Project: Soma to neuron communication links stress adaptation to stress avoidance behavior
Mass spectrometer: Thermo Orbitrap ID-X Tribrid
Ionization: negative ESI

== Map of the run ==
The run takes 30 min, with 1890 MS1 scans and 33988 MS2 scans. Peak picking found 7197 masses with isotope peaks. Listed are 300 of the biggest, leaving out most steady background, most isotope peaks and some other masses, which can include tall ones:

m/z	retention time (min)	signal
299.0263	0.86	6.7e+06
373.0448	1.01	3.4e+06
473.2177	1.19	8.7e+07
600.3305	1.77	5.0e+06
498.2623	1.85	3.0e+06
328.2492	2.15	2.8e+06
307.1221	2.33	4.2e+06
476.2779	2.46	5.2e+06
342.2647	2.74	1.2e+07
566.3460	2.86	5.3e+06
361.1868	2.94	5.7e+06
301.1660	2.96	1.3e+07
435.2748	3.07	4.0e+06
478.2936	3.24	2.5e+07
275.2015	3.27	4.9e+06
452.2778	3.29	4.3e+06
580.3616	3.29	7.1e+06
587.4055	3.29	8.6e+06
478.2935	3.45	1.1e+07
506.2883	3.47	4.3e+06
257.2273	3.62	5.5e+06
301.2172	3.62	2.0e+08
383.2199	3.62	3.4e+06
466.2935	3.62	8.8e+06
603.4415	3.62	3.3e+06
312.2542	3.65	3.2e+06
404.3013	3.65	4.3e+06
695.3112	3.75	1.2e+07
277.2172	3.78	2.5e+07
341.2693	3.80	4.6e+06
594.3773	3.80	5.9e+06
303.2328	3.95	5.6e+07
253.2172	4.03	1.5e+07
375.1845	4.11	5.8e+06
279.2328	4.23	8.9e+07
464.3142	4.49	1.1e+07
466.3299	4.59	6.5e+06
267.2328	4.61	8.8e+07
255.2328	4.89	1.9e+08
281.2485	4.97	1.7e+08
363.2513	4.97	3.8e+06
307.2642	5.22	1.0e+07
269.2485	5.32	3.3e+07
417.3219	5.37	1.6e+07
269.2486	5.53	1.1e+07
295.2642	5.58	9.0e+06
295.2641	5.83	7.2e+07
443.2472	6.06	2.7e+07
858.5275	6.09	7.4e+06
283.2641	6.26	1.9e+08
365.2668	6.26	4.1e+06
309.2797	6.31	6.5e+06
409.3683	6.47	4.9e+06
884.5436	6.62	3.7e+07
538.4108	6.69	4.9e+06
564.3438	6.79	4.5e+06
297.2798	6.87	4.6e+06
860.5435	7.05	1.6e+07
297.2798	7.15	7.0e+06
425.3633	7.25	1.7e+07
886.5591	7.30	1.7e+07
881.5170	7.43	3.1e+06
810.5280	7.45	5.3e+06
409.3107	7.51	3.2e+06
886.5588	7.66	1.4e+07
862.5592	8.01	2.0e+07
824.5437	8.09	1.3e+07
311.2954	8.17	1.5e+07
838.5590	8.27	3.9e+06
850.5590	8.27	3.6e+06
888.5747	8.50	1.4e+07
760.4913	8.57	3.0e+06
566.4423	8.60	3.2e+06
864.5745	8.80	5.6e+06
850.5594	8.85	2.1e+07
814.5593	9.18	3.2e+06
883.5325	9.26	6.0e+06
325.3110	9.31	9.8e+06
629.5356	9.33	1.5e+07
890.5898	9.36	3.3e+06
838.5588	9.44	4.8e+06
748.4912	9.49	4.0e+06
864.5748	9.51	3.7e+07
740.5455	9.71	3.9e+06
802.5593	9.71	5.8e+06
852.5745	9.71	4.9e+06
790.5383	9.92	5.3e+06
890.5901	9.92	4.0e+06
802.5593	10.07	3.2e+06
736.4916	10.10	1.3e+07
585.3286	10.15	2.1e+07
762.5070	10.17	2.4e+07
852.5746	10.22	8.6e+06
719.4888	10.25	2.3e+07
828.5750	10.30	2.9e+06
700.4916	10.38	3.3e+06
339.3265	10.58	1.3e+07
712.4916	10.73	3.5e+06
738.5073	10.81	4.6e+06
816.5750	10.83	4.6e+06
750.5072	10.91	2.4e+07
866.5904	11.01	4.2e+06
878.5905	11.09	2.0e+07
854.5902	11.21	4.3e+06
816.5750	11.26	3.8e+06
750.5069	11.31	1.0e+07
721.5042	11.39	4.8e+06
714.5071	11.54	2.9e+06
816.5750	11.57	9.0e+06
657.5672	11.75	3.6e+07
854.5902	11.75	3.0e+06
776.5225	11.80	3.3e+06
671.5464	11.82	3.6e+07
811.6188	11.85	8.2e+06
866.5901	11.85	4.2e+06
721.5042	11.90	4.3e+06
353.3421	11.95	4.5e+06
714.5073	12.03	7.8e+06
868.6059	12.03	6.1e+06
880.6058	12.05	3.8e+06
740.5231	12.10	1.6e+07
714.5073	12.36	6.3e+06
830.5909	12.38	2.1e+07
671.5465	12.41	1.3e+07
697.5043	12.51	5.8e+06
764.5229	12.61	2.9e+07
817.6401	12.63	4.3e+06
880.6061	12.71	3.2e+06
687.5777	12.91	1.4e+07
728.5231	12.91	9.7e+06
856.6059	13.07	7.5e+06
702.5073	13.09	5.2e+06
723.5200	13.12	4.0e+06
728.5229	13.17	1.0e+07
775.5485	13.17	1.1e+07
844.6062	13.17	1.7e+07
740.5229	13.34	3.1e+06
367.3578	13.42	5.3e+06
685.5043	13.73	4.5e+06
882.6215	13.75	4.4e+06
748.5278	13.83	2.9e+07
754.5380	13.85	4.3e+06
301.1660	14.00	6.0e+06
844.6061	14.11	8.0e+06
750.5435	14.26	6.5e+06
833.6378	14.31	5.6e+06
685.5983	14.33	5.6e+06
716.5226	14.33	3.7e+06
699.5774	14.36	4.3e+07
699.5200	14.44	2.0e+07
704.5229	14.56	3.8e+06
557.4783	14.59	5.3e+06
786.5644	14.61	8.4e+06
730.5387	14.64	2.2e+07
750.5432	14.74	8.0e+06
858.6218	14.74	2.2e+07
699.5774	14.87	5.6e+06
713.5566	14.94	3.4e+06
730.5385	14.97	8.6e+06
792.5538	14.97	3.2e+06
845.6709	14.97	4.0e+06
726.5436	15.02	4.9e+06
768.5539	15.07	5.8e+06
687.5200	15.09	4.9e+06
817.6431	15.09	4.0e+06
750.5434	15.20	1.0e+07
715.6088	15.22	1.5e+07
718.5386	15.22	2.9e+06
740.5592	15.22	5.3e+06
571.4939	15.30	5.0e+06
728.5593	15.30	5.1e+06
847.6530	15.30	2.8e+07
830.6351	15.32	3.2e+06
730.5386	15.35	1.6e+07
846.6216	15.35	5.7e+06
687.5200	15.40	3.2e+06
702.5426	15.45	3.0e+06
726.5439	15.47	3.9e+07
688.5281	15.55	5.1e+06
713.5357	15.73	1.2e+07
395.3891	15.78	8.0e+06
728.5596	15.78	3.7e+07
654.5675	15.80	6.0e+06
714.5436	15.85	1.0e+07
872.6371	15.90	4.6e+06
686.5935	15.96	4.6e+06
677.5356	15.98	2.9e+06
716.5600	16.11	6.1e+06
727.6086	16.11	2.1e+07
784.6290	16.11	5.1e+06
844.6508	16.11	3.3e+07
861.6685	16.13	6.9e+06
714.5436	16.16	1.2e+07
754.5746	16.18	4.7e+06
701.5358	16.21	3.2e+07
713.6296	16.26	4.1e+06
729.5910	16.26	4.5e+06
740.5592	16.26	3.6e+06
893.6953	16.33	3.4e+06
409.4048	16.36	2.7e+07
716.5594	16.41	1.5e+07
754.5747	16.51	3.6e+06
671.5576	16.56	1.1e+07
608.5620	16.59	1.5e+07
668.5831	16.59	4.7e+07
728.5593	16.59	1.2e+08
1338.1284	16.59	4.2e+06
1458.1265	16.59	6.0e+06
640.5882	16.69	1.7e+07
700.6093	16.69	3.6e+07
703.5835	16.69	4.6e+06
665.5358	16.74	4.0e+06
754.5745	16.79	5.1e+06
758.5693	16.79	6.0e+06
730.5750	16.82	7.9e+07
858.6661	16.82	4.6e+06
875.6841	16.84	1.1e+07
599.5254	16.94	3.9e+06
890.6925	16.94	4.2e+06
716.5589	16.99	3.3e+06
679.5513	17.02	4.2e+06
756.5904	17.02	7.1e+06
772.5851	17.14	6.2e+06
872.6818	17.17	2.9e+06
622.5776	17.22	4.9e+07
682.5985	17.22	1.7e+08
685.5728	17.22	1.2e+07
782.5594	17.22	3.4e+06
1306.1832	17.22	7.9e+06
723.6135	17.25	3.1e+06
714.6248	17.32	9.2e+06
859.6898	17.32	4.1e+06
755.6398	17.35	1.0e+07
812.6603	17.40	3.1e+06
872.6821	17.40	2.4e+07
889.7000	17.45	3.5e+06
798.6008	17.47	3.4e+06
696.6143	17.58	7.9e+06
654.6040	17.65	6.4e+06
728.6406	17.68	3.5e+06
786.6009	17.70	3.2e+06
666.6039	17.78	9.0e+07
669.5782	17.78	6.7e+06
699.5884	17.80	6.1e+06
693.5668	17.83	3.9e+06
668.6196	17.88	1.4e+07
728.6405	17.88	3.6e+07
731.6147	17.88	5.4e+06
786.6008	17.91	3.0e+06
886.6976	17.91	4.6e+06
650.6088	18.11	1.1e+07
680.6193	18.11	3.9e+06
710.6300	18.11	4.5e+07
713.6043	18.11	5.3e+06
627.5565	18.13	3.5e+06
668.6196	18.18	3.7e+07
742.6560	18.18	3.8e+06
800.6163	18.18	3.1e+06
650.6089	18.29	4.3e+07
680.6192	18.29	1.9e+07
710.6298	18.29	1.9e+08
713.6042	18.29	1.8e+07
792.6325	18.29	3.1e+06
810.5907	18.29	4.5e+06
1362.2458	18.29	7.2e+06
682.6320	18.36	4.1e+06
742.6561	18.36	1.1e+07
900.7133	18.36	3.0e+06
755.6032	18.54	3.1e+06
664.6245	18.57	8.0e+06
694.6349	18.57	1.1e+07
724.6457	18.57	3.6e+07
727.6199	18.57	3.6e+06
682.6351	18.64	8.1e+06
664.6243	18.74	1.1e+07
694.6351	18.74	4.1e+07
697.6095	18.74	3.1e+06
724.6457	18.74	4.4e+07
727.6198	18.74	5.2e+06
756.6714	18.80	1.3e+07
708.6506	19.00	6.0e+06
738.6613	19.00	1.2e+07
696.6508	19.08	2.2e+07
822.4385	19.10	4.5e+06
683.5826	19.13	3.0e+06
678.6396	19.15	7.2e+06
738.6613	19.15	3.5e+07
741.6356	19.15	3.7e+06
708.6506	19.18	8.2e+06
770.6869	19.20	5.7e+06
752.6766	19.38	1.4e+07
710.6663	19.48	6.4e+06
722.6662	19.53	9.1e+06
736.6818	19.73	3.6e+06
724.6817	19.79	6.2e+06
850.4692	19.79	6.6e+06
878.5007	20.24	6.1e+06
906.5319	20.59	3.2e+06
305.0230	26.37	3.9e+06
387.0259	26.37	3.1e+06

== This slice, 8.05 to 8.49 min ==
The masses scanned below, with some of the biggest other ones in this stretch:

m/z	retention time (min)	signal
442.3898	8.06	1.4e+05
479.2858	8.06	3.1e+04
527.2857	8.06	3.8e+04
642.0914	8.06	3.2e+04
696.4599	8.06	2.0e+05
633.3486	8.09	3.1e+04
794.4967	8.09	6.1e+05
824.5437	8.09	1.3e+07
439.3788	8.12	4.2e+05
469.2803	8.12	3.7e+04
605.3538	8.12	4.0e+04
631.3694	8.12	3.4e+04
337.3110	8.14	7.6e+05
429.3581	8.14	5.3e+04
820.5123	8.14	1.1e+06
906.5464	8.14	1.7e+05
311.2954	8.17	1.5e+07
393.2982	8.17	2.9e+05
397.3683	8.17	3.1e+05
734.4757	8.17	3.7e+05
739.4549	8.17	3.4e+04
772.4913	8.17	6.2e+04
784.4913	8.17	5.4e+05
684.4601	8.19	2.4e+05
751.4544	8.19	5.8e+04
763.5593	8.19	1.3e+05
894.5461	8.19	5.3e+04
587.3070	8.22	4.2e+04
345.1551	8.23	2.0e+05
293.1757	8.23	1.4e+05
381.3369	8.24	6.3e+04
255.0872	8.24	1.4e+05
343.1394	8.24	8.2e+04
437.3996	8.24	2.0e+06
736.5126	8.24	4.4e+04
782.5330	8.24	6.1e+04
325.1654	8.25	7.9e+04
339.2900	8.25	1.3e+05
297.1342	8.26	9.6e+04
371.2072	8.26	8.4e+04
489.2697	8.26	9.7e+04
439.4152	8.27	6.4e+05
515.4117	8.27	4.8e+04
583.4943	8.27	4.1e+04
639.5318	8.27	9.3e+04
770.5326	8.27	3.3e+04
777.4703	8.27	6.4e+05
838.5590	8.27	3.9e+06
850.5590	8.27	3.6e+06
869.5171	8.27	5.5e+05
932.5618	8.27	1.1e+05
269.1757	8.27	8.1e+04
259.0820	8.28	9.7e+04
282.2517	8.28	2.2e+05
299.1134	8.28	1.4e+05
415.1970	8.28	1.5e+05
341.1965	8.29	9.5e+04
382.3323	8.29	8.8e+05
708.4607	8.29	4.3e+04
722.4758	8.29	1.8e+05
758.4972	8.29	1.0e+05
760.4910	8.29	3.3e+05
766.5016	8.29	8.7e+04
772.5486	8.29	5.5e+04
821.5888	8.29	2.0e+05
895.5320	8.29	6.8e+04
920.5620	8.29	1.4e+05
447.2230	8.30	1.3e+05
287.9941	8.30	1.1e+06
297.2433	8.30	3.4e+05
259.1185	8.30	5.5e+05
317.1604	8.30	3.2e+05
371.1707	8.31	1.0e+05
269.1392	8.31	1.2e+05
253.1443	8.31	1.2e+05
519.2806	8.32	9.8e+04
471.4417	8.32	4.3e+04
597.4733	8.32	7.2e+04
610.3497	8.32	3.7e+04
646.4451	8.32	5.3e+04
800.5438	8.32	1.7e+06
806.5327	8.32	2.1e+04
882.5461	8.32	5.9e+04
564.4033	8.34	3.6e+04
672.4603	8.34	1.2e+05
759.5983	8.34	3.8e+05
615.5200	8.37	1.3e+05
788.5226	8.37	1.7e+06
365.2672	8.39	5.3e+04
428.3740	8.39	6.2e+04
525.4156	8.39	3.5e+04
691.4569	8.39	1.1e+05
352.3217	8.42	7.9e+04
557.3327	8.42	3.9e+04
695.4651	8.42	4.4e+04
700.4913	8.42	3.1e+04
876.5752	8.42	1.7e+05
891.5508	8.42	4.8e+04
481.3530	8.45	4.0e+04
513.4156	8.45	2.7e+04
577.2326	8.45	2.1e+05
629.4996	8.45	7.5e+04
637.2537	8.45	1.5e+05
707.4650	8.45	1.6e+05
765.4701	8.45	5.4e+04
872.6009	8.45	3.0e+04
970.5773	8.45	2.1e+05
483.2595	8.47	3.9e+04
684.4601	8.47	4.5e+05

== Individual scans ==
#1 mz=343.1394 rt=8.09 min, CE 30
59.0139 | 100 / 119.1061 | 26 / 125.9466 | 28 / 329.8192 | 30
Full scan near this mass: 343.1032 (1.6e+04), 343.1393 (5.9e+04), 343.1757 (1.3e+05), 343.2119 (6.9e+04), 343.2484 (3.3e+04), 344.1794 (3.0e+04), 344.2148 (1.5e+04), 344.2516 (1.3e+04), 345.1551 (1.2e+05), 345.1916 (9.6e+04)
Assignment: Ion formula probably C16H23O8-. The spectrum may be mixed.
Annotated peaks:
- 59.0139 C2H3O2-

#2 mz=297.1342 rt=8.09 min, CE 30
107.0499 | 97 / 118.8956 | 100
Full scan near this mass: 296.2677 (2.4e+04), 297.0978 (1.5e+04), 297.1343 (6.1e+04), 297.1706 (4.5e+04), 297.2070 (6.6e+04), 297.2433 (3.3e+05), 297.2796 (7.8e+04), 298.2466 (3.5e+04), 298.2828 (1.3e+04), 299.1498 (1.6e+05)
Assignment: The ion is C15H21O6-. A better scan would help confirm this. The spectrum may be mixed.

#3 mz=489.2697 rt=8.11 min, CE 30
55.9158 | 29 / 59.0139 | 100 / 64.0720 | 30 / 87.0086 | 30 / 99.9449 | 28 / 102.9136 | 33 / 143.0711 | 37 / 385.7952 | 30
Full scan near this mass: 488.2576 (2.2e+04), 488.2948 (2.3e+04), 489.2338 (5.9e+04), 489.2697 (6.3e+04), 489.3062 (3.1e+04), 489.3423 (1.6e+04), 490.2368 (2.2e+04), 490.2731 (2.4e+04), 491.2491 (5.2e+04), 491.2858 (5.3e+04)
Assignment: Ion formula probably C24H41O10-. Another ion of the same compound would help confirm this. The spectrum may be mixed.
Annotated peaks:
- 143.0711 C7H11O3-
- 87.0086 C3H3O3-
- 59.0139 C2H3O2-

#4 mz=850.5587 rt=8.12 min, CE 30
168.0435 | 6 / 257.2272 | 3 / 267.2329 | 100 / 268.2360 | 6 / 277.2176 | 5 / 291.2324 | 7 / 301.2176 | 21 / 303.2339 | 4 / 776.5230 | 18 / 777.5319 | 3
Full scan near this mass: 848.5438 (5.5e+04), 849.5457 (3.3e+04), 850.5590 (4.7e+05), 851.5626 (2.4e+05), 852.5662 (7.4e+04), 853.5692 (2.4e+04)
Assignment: phosphatidylcholine; PC 17:1_20:5; C45H78NO8P; [M+CH3COO]-.
Annotated peaks:
- 776.5230 C44H75NO8P- (C3H6O2 lost)
- 301.2176 C20H29O2-
- 291.2324 C19H31O2-
- 277.2176 C18H29O2-
- 267.2329 C17H31O2-
- 168.0435 C4H11NO4P-

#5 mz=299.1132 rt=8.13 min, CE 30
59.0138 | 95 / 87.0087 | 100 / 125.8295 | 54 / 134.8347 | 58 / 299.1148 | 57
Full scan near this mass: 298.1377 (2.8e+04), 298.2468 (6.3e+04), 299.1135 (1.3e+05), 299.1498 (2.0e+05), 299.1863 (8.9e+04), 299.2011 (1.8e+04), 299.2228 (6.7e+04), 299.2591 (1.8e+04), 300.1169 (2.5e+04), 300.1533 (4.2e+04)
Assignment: The ion is C14H19O7-.
Annotated peaks:
- 299.1148 C14H19O7- (precursor)
- 87.0087 C3H3O3-
- 59.0138 C2H3O2-

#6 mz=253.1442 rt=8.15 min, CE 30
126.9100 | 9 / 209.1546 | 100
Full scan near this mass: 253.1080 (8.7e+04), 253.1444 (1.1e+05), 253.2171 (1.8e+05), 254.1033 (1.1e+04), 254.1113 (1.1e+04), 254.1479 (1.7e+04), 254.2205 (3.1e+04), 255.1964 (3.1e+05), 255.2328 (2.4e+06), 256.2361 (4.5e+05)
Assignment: Likely formula C14H22O4 ([M-H]-, ion C14H21O4-). A better scan would help confirm this. The spectrum may be mixed.
Annotated peaks:
- 209.1546 C13H21O2- (CO2 lost)
Structure candidates for C14H22O4 [M-H]-, most likely first:
- C=C1C(=O)OC(CCCCCCCC)C1C(=O)O 23%
- 4-methyl-2-octyl-5-oxo-2H-furan-3-carboxylic acid, CCCCCCCCC1OC(=O)C(C)=C1C(=O)O 3%
- other 74%

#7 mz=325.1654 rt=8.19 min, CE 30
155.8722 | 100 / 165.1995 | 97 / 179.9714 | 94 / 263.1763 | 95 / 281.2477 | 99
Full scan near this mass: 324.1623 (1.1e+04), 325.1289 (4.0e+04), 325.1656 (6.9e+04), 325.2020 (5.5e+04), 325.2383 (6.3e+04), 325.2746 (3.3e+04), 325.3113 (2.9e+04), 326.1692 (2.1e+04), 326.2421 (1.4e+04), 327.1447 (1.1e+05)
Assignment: Ion formula probably C17H25O6-. A better scan would help confirm this. The spectrum may be mixed.

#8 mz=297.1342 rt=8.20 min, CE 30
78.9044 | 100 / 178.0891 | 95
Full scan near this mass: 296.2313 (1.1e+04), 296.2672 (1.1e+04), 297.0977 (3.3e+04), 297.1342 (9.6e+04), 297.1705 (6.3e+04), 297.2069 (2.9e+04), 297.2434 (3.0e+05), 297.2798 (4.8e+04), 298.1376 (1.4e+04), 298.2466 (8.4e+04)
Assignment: The ion is C15H21O6-. A better scan would help confirm this. The spectrum may be mixed.

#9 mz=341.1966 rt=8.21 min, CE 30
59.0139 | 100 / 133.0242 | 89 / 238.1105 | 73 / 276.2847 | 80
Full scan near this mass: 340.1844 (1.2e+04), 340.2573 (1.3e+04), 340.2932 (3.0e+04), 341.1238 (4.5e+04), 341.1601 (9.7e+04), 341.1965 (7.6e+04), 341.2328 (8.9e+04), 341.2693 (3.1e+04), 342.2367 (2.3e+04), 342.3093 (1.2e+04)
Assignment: Ion formula probably C18H29O6-. The spectrum may be mixed.

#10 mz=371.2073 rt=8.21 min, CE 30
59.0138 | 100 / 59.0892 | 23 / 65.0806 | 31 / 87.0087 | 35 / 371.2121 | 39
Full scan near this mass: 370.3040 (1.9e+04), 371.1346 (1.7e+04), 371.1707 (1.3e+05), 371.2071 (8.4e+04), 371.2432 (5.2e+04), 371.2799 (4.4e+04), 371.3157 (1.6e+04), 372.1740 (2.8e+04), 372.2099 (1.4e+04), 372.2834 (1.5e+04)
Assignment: Ion formula probably C19H31O7-. A better scan would help confirm this. The spectrum may be mixed.
Annotated peaks:
- 87.0087 C3H3O3-
- 59.0138 C2H3O2-

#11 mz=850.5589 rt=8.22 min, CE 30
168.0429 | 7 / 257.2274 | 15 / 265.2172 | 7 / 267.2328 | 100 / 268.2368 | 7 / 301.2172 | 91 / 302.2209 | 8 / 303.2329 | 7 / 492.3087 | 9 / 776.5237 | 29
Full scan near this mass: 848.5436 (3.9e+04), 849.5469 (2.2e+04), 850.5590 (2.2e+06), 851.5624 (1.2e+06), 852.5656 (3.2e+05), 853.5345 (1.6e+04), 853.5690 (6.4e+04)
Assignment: Level 3: PC 17:1_20:5 | C45H78NO8P | [M+CH3COO]-.
Annotated peaks:
- 776.5237 C44H75NO8P- (C3H6O2 lost)
- 492.3087 C24H47NO7P-
- 303.2329 C20H31O2-
- 301.2172 C20H29O2-
- 267.2328 C17H31O2-
- 265.2172 C17H29O2-
- 257.2274 C19H29-
- 168.0429 C4H11NO4P-

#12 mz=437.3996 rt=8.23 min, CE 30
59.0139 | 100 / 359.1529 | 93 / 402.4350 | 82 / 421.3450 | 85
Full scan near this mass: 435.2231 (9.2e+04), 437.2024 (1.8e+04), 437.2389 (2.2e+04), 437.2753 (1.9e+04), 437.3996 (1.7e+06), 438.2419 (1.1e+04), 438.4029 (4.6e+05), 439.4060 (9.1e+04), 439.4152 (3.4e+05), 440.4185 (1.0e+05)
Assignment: Ion formula probably C28H53O3-. Much of the strong signal is not assigned to this ion.

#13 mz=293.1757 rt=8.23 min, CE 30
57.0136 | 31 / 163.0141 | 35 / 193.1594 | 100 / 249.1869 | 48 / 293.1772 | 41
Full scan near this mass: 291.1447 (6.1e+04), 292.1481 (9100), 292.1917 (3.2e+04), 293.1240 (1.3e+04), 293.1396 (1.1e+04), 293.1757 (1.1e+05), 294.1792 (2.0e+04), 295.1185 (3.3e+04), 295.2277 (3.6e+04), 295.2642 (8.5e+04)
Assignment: Likely formula C17H26O4 ([M-H]-, ion C17H25O4-).
Annotated peaks:
- 293.1772 C17H25O4- (precursor)
- 249.1869 C16H25O2- (CO2 lost)
- 193.1594 C13H21O-
Structure candidates for C17H26O4 [M-H]-, most likely first:
- CC(C(=O)O)C(=O)OC1(C(C)C)C2CC3CC(C2)CC1C3 6%
- CC(C(=O)O)C(=O)OC1(C(C)C)CC2CC1C1CCCC21 4%
- other 90%

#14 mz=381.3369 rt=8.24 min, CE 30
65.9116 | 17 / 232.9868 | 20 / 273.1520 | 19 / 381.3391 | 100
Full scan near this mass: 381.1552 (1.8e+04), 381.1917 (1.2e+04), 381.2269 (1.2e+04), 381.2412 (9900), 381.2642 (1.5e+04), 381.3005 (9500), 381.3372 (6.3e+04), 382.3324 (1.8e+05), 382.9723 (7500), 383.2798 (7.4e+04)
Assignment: Ion formula probably C24H45O3-. May be an in-source fragment. The spectrum may be mixed.

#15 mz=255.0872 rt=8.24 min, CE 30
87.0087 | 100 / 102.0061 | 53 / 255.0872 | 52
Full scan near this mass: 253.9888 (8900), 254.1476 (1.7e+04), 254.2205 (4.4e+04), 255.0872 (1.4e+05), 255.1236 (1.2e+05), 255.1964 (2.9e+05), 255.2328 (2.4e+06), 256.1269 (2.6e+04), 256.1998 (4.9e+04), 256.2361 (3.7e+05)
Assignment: Ion formula probably C12H15O6-. The spectrum may be mixed.
Annotated peaks:
- 255.0872 C12H15O6- (precursor)
- 87.0087 C3H3O3-

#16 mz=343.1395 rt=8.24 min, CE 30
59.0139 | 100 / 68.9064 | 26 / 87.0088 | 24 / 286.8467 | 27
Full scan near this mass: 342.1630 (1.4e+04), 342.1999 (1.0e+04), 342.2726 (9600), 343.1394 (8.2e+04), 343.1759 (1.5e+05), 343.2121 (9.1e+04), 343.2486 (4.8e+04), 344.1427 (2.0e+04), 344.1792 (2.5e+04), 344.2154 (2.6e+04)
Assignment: Ion formula probably C16H23O8-. The spectrum may be mixed.
Annotated peaks:
- 87.0088 C3H3O3-
- 59.0139 C2H3O2-

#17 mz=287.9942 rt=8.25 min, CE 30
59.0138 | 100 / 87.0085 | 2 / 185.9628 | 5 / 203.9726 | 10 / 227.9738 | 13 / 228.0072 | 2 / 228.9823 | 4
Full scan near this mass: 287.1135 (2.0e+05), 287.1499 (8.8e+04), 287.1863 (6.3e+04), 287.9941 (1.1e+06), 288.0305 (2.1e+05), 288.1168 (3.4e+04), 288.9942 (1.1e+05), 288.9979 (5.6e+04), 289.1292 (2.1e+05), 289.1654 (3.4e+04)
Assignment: Precursor loses C2H4O2 to 227.9738. Candidate ion formulas, none certain: C8H8N3O5P2-, score 0.71. Top candidate: [M-H]- of C8H9N3O5P2. Under C8H8N3O5P2-: assigned product ions: 227.9738 C6H4N3O3P2-, 203.9726 C4H4N3O3P2-, 59.0138 C2H3O2-. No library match.

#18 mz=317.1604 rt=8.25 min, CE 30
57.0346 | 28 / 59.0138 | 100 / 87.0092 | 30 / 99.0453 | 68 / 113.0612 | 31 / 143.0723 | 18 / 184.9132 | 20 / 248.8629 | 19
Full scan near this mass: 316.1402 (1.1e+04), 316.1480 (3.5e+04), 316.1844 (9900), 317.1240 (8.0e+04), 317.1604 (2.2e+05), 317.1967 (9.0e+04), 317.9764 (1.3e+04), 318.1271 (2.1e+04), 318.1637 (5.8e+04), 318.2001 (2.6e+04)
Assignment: The ion is C15H25O7-.
Annotated peaks:
- 113.0612 C6H9O2-
- 99.0453 C5H7O2-
- 87.0092 C3H3O3-
- 59.0138 C2H3O2-
- 57.0346 C3H5O-

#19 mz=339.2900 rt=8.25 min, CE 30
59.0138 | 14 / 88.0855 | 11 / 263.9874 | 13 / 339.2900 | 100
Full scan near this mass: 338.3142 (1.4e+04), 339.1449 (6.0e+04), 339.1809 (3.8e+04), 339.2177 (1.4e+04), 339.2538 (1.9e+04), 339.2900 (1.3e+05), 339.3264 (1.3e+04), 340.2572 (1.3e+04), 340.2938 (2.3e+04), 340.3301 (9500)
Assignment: Ion formula probably C21H39O3-. The spectrum may be mixed.

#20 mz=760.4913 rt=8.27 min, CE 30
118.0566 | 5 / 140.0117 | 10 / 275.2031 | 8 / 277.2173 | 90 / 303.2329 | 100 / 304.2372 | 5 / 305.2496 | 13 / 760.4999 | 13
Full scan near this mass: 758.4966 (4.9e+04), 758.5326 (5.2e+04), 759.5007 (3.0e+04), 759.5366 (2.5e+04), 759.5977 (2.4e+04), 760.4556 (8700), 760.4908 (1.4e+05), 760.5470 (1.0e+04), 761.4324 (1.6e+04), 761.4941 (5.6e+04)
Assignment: Level 3: PE 18:3_20:4 | C43H72NO8P | [M-H]-. Double-bond positions are not determined.
Annotated peaks:
- 760.4999 C43H71NO8P- (precursor)
- 303.2329 C20H31O2-
- 277.2173 C18H29O2-
- 140.0117 C2H7NO4P-

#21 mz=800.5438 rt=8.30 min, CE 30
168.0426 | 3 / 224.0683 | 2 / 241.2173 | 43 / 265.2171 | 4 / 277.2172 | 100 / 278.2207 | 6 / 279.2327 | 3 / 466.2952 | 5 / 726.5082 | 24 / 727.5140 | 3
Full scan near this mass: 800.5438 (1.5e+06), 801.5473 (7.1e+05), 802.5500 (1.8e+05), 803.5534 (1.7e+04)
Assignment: Lipid: PC 15:0_18:3 (C41H76NO8P, [M+CH3COO]-). Chain lengths come from the fragments; sn-positions and double-bond positions are open.
Annotated peaks:
- 726.5082 C40H73NO8P- (C3H6O2 lost)
- 466.2952 C22H45NO7P-
- 277.2172 C18H29O2-
- 241.2173 C15H29O2-

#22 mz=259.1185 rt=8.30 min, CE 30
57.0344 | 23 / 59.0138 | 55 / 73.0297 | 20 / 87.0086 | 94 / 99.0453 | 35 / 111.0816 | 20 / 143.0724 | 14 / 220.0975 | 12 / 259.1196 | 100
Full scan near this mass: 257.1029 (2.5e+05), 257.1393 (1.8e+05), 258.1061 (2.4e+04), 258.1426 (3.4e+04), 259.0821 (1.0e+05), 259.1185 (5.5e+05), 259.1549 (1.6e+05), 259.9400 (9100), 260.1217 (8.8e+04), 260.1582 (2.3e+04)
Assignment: The ion is C12H19O6-.
Annotated peaks:
- 259.1196 C12H19O6- (precursor)
- 111.0816 C7H11O-
- 99.0453 C5H7O2-
- 87.0086 C3H3O3-
- 73.0297 C3H5O2-
- 59.0138 C2H3O2-
- 57.0344 C3H5O-

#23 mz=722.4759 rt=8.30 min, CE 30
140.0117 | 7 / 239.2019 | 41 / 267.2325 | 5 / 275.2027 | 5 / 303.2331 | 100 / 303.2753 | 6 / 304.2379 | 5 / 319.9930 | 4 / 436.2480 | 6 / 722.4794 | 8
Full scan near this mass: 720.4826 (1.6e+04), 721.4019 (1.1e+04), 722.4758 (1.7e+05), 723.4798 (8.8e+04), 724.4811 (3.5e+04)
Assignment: phosphatidylethanolamine; PE 15:1_20:4; C40H70NO8P; [M-H]-. Double-bond positions are not determined.
Annotated peaks:
- 722.4794 C40H69NO8P- (precursor)
- 436.2480 C20H39NO7P-
- 303.2331 C20H31O2-
- 267.2325 C17H31O2-
- 239.2019 C15H27O2-
- 140.0117 C2H7NO4P-

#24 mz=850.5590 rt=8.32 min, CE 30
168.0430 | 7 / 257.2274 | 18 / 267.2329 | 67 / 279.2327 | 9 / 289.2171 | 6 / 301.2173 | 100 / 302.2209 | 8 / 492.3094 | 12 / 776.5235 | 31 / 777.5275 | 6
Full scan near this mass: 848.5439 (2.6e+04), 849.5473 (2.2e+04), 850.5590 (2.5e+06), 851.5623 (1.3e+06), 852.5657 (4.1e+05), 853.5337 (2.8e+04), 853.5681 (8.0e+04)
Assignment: phosphatidylcholine; PC 17:1_20:5; C45H78NO8P; [M+CH3COO]-. Chain lengths come from the fragments; sn-positions and double-bond positions are open.
Annotated peaks:
- 776.5235 C44H75NO8P- (C3H6O2 lost)
- 492.3094 C24H47NO7P-
- 301.2173 C20H29O2-
- 289.2171 C19H29O2-
- 279.2327 C18H31O2-
- 267.2329 C17H31O2-
- 257.2274 C19H29-
- 168.0430 C4H11NO4P-

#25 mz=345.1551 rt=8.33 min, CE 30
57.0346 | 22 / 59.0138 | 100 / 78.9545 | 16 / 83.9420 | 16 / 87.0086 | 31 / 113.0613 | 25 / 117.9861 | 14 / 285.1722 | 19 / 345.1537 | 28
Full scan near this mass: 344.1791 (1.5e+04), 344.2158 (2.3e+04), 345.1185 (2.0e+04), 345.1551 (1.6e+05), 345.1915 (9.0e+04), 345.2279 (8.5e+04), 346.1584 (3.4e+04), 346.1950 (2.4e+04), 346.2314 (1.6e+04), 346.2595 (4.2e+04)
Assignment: The ion is C16H25O8-.
Annotated peaks:
- 345.1537 C16H25O8- (precursor)
- 113.0613 C6H9O2-
- 87.0086 C3H3O3-
- 59.0138 C2H3O2-
- 57.0346 C3H5O-

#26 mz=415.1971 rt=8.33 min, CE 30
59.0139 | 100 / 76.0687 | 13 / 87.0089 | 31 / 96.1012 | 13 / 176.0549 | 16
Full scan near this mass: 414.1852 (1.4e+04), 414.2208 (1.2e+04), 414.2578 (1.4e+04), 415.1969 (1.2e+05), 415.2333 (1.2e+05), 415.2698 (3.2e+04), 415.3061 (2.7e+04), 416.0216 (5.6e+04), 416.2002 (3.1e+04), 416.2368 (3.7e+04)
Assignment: The ion is C20H31O9-. A better scan would help confirm this. The spectrum may be mixed.
Annotated peaks:
- 87.0089 C3H3O3-
- 59.0139 C2H3O2-

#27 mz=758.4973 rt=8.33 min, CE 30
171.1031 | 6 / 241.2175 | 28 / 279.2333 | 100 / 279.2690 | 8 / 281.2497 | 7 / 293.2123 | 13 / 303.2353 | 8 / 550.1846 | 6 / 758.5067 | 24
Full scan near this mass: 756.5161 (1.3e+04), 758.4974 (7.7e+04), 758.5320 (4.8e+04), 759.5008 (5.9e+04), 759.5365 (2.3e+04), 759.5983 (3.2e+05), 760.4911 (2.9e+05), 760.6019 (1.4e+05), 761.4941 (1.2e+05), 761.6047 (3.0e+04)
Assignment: Ion formula probably C40H73NO10P-.
Annotated peaks:
- 293.2123 C18H29O3-
- 279.2690 C19H35O-
- 279.2333 C18H31O2-
- 241.2175 C15H29O2-
- 171.1031 C9H15O3-

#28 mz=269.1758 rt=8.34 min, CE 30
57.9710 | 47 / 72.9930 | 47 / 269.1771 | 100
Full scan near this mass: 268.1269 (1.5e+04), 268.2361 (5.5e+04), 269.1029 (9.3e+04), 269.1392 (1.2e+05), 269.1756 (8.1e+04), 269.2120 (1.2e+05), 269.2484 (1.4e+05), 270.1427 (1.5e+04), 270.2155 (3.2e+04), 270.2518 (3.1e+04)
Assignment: Ion formula probably C15H25O4-. A better scan would help confirm this. The spectrum may be mixed.
Annotated peaks:
- 269.1771 C15H25O4- (precursor)
- 72.9930 C2HO3-

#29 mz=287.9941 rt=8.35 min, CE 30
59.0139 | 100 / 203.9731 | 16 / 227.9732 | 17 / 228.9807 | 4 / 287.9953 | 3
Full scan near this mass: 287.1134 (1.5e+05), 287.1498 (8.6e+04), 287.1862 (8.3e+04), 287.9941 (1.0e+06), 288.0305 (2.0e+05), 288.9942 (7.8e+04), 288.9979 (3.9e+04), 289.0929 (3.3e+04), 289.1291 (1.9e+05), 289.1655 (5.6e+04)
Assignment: Precursor loses C2H4O2 to 227.9732. Candidate ion formulas, none certain: C8H8N3O5P2-, score 0.66; C6H11NO8PS-, score 0.19. Top candidate: [M-H]- of C8H9N3O5P2. Under C8H8N3O5P2-: fragment formulas: 227.9732 C6H4N3O3P2-, 203.9731 C4H4N3O3P2-, 59.0139 C2H3O2-. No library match.

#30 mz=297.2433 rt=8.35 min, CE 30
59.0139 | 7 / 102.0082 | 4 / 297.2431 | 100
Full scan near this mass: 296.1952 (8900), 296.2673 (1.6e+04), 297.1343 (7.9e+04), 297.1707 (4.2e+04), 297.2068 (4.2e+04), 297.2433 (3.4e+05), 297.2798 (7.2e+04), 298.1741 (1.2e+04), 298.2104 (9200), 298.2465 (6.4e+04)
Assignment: Likely formula C18H34O3 ([M-H]-, ion C18H33O3-). A better scan would help confirm this.
Annotated peaks:
- 297.2431 C18H33O3- (precursor)
- 59.0139 C2H3O2-

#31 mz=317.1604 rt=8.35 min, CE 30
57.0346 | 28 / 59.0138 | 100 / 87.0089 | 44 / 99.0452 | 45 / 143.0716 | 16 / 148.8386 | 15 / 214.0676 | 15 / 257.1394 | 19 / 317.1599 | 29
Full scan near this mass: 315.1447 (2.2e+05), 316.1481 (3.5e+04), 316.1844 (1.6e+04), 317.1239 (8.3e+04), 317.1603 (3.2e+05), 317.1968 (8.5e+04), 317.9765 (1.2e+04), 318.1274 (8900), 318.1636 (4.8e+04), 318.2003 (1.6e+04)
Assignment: The ion is C15H25O7-.
Annotated peaks:
- 317.1599 C15H25O7- (precursor)
- 257.1394 C13H21O5- (C2H4O2 lost)
- 143.0716 C7H11O3-
- 99.0452 C5H7O2-
- 87.0089 C3H3O3-
- 59.0138 C2H3O2-
- 57.0346 C3H5O-

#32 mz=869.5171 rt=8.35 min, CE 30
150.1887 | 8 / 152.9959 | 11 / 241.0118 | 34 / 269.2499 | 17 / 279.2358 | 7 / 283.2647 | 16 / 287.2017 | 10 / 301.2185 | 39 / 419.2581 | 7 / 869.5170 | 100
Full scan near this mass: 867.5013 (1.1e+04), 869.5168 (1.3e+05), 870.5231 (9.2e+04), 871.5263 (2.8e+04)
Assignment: phosphatidylinositol; PI 37:5; C46H79O13P; [M-H]-.
Annotated peaks:
- 869.5170 C46H78O13P- (precursor)
- 419.2581 C28H35O3-
- 287.2017 C19H27O2-
- 283.2647 C18H35O2-
- 241.0118 C6H10O8P-
- 152.9959 C3H6O5P-

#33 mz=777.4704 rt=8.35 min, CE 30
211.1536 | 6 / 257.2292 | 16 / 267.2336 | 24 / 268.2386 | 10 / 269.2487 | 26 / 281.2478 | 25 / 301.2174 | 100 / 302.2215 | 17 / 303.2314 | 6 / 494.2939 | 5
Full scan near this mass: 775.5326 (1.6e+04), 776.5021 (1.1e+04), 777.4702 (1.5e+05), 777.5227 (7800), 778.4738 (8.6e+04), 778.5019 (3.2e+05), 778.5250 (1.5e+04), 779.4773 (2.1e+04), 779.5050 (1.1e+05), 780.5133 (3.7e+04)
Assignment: Ion formula probably C43H70O10P-.
Annotated peaks:
- 301.2174 C20H29O2-
- 281.2478 C18H33O2-
- 269.2487 C17H33O2-
- 267.2336 C17H31O2-

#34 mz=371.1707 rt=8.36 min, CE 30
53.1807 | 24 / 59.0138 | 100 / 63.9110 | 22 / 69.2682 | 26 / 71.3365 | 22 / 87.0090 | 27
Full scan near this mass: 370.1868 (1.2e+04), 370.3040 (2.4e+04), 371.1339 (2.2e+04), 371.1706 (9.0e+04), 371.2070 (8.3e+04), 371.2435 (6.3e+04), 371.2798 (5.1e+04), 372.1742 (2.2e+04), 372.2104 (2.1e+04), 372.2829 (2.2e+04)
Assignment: The ion is C18H27O8-. The spectrum may be mixed.
Annotated peaks:
- 87.0090 C3H3O3-
- 59.0138 C2H3O2-

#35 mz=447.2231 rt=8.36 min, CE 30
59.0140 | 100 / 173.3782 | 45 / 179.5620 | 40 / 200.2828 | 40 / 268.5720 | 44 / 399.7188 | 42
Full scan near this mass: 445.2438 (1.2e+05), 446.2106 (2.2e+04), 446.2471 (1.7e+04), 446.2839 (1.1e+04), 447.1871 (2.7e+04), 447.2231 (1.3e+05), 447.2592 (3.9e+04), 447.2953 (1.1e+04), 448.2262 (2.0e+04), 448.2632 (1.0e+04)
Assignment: The ion is C21H35O10-. A better scan would help confirm this. Much of the strong signal is not assigned to this ion.

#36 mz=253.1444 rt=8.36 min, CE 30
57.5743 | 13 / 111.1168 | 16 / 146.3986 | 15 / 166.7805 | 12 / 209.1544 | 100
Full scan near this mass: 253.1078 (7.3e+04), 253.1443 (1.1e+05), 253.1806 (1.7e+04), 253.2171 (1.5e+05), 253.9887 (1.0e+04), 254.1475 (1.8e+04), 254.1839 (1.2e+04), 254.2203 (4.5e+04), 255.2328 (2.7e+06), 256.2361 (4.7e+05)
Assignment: Likely formula C14H22O4 ([M-H]-, ion C14H21O4-). A better scan would help confirm this. The spectrum may be mixed.
Annotated peaks:
- 209.1544 C13H21O2- (CO2 lost)
Structure candidates for C14H22O4 [M-H]-, most likely first:
- C=C1C(=O)OC(CCCCCCCC)C1C(=O)O 23%
- 4-methyl-2-octyl-5-oxo-2H-furan-3-carboxylic acid, CCCCCCCCC1OC(=O)C(C)=C1C(=O)O 4%
- other 73%

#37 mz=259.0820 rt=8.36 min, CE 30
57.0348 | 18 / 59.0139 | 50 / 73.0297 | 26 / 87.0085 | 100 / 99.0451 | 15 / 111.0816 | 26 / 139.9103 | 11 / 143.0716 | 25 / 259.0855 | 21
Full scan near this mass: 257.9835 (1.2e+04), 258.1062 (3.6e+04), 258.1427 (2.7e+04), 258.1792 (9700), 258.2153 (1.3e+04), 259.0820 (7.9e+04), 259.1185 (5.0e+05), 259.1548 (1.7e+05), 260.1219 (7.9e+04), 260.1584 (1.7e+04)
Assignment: The ion is C11H15O7-.
Annotated peaks:
- 143.0716 C7H11O3-
- 111.0816 C7H11O-
- 99.0451 C5H7O2-
- 87.0085 C3H3O3-
- 73.0297 C3H5O2-
- 59.0139 C2H3O2-
- 57.0348 C3H5O-

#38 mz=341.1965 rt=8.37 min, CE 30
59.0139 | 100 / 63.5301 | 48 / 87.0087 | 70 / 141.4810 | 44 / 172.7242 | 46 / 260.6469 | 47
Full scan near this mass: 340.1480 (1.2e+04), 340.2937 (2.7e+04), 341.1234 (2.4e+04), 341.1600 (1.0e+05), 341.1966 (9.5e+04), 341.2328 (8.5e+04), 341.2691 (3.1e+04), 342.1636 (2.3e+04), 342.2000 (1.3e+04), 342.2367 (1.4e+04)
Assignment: The ion is C18H29O6-. The spectrum may be mixed.

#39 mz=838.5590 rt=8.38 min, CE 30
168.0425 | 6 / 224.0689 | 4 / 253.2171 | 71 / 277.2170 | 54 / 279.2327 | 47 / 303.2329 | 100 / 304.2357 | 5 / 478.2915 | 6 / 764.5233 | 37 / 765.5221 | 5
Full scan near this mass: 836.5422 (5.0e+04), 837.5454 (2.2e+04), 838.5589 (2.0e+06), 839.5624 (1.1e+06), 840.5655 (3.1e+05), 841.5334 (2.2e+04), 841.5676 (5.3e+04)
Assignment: phosphatidylcholine; PC 36:5; C44H78NO8P; [M+CH3COO]-.
Annotated peaks:
- 764.5233 C43H75NO8P- (C3H6O2 lost)
- 303.2329 C20H31O2-
- 279.2327 C18H31O2-
- 277.2170 C18H29O2-
- 253.2171 C16H29O2-
- 168.0425 C4H11NO4P-

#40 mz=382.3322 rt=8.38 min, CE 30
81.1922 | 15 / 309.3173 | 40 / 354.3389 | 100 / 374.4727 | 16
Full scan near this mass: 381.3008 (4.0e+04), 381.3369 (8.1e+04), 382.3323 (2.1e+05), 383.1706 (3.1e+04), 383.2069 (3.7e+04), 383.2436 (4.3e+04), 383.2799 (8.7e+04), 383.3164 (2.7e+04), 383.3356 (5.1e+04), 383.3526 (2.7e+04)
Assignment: Likely formula C23H45NO3 ([M-H]-, ion C23H44NO3-).

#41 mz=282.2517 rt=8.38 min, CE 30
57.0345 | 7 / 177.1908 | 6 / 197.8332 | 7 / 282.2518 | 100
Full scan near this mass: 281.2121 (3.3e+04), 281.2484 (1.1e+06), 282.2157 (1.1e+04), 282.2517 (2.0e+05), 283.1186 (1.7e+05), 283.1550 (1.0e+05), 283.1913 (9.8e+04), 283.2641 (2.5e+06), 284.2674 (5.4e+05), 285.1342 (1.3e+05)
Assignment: Ion formula probably C18H33O2-. What was isolated is the M+1 isotope of that ion.

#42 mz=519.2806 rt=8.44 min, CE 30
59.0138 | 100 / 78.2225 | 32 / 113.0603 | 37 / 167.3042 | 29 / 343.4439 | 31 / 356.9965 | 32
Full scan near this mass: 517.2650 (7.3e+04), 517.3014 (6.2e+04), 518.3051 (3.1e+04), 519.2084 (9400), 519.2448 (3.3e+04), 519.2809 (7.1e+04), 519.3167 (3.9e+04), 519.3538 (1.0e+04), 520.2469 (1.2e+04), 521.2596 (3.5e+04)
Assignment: Ion formula probably C25H43O11-. The spectrum may be mixed.
Annotated peaks:
- 113.0603 C6H9O2-
- 59.0138 C2H3O2-

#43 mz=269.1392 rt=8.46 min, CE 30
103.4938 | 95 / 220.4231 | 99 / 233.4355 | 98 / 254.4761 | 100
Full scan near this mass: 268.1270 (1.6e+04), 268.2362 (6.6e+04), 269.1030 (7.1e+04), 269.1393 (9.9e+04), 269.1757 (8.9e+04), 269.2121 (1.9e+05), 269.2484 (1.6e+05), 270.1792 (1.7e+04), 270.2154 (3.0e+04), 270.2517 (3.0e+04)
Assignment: Ion formula probably C14H21O5-. A better scan would help confirm this. The spectrum may be mixed.

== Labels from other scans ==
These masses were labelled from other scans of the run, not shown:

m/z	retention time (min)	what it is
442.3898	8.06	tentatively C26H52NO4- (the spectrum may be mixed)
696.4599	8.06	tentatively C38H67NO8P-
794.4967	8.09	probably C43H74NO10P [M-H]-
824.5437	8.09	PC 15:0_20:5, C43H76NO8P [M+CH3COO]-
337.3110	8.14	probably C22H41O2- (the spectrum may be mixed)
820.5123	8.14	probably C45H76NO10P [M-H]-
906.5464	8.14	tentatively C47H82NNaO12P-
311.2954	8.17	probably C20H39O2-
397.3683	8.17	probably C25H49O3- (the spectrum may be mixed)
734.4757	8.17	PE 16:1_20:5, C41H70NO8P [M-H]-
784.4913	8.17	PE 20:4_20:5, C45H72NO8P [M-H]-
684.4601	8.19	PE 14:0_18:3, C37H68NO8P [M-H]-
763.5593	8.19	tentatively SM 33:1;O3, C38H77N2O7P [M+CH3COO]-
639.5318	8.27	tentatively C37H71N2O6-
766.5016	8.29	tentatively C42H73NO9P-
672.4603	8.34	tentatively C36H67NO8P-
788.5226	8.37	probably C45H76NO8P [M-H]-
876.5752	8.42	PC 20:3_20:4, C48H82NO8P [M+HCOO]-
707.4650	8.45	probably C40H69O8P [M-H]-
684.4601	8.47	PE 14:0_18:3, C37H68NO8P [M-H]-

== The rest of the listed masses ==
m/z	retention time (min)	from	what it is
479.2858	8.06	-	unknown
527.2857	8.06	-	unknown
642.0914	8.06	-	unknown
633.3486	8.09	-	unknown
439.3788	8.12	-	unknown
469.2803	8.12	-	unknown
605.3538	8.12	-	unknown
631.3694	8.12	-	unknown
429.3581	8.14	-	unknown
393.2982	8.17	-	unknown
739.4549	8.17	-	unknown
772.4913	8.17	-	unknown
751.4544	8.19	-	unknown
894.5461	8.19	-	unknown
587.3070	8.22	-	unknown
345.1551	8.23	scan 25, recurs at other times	C16H25O8- (perhaps background, or a peak's tail)
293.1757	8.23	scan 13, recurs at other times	probably C17H26O4 [M-H]- (perhaps background, or a peak's tail)
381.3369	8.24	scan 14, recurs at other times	tentatively C24H45O3- (the spectrum may be mixed) (perhaps background, or a peak's tail)
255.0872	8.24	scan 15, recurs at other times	tentatively C12H15O6- (the spectrum may be mixed) (perhaps background, or a peak's tail)
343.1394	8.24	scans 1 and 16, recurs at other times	tentatively C16H23O8- (the spectrum may be mixed) (perhaps background, or a peak's tail)
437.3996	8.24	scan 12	tentatively C28H53O3- (the spectrum may be mixed)
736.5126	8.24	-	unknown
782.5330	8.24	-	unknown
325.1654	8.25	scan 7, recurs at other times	tentatively C17H25O6- (the spectrum may be mixed) (perhaps background, or a peak's tail)
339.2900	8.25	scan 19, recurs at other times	tentatively C21H39O3- (the spectrum may be mixed) (perhaps background, or a peak's tail)
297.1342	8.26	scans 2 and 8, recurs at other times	probably C15H21O6- (the spectrum may be mixed) (perhaps background, or a peak's tail)
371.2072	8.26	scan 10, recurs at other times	tentatively C19H31O7- (the spectrum may be mixed) (perhaps background, or a peak's tail)
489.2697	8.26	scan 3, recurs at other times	tentatively C24H41O10- (the spectrum may be mixed) (perhaps background, or a peak's tail)
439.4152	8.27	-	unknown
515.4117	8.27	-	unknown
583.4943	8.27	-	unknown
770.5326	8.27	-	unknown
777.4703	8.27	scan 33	tentatively C43H70O10P-
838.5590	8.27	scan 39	PC 36:5, C44H78NO8P [M+CH3COO]-
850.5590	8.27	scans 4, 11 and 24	PC 17:1_20:5, C45H78NO8P [M+CH3COO]-
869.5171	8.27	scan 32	PI 37:5, C46H79O13P [M-H]-
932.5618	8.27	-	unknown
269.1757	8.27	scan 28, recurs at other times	tentatively C15H25O4- (the spectrum may be mixed) (perhaps background, or a peak's tail)
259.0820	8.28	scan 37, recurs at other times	C11H15O7- (perhaps background, or a peak's tail)
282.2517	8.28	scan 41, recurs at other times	perhaps an isotope peak of C18H33O2- (perhaps background, or a peak's tail)
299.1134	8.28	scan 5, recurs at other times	C14H19O7- (perhaps background, or a peak's tail)
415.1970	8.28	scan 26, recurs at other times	probably C20H31O9- (the spectrum may be mixed) (perhaps background, or a peak's tail)
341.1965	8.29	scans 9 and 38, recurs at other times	tentatively C18H29O6- (the spectrum may be mixed) (perhaps background, or a peak's tail)
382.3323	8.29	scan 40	probably C23H45NO3 [M-H]-
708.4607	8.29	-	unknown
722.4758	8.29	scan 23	PE 15:1_20:4, C40H70NO8P [M-H]-
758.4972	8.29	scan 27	tentatively C40H73NO10P-
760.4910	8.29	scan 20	PE 18:3_20:4, C43H72NO8P [M-H]-
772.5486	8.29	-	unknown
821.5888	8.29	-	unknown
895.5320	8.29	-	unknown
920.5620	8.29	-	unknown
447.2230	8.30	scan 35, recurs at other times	probably C21H35O10- (the spectrum may be mixed) (perhaps background, or a peak's tail)
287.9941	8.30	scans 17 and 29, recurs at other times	unknown (perhaps background, or a peak's tail)
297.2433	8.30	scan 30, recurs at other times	probably C18H34O3 [M-H]- (perhaps background, or a peak's tail)
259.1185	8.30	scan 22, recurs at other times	C12H19O6- (perhaps background, or a peak's tail)
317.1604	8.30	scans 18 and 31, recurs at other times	C15H25O7- (perhaps background, or a peak's tail)
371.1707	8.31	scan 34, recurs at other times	C18H27O8- (the spectrum may be mixed) (perhaps background, or a peak's tail)
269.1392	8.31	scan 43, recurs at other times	tentatively C14H21O5- (the spectrum may be mixed) (perhaps background, or a peak's tail)
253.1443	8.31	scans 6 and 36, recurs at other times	probably C14H22O4 [M-H]- (the spectrum may be mixed) (perhaps background, or a peak's tail)
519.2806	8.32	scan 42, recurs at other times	tentatively C25H43O11- (the spectrum may be mixed) (perhaps background, or a peak's tail)
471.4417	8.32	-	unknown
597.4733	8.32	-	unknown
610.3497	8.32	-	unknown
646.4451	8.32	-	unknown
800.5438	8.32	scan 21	PC 15:0_18:3, C41H76NO8P [M+CH3COO]-
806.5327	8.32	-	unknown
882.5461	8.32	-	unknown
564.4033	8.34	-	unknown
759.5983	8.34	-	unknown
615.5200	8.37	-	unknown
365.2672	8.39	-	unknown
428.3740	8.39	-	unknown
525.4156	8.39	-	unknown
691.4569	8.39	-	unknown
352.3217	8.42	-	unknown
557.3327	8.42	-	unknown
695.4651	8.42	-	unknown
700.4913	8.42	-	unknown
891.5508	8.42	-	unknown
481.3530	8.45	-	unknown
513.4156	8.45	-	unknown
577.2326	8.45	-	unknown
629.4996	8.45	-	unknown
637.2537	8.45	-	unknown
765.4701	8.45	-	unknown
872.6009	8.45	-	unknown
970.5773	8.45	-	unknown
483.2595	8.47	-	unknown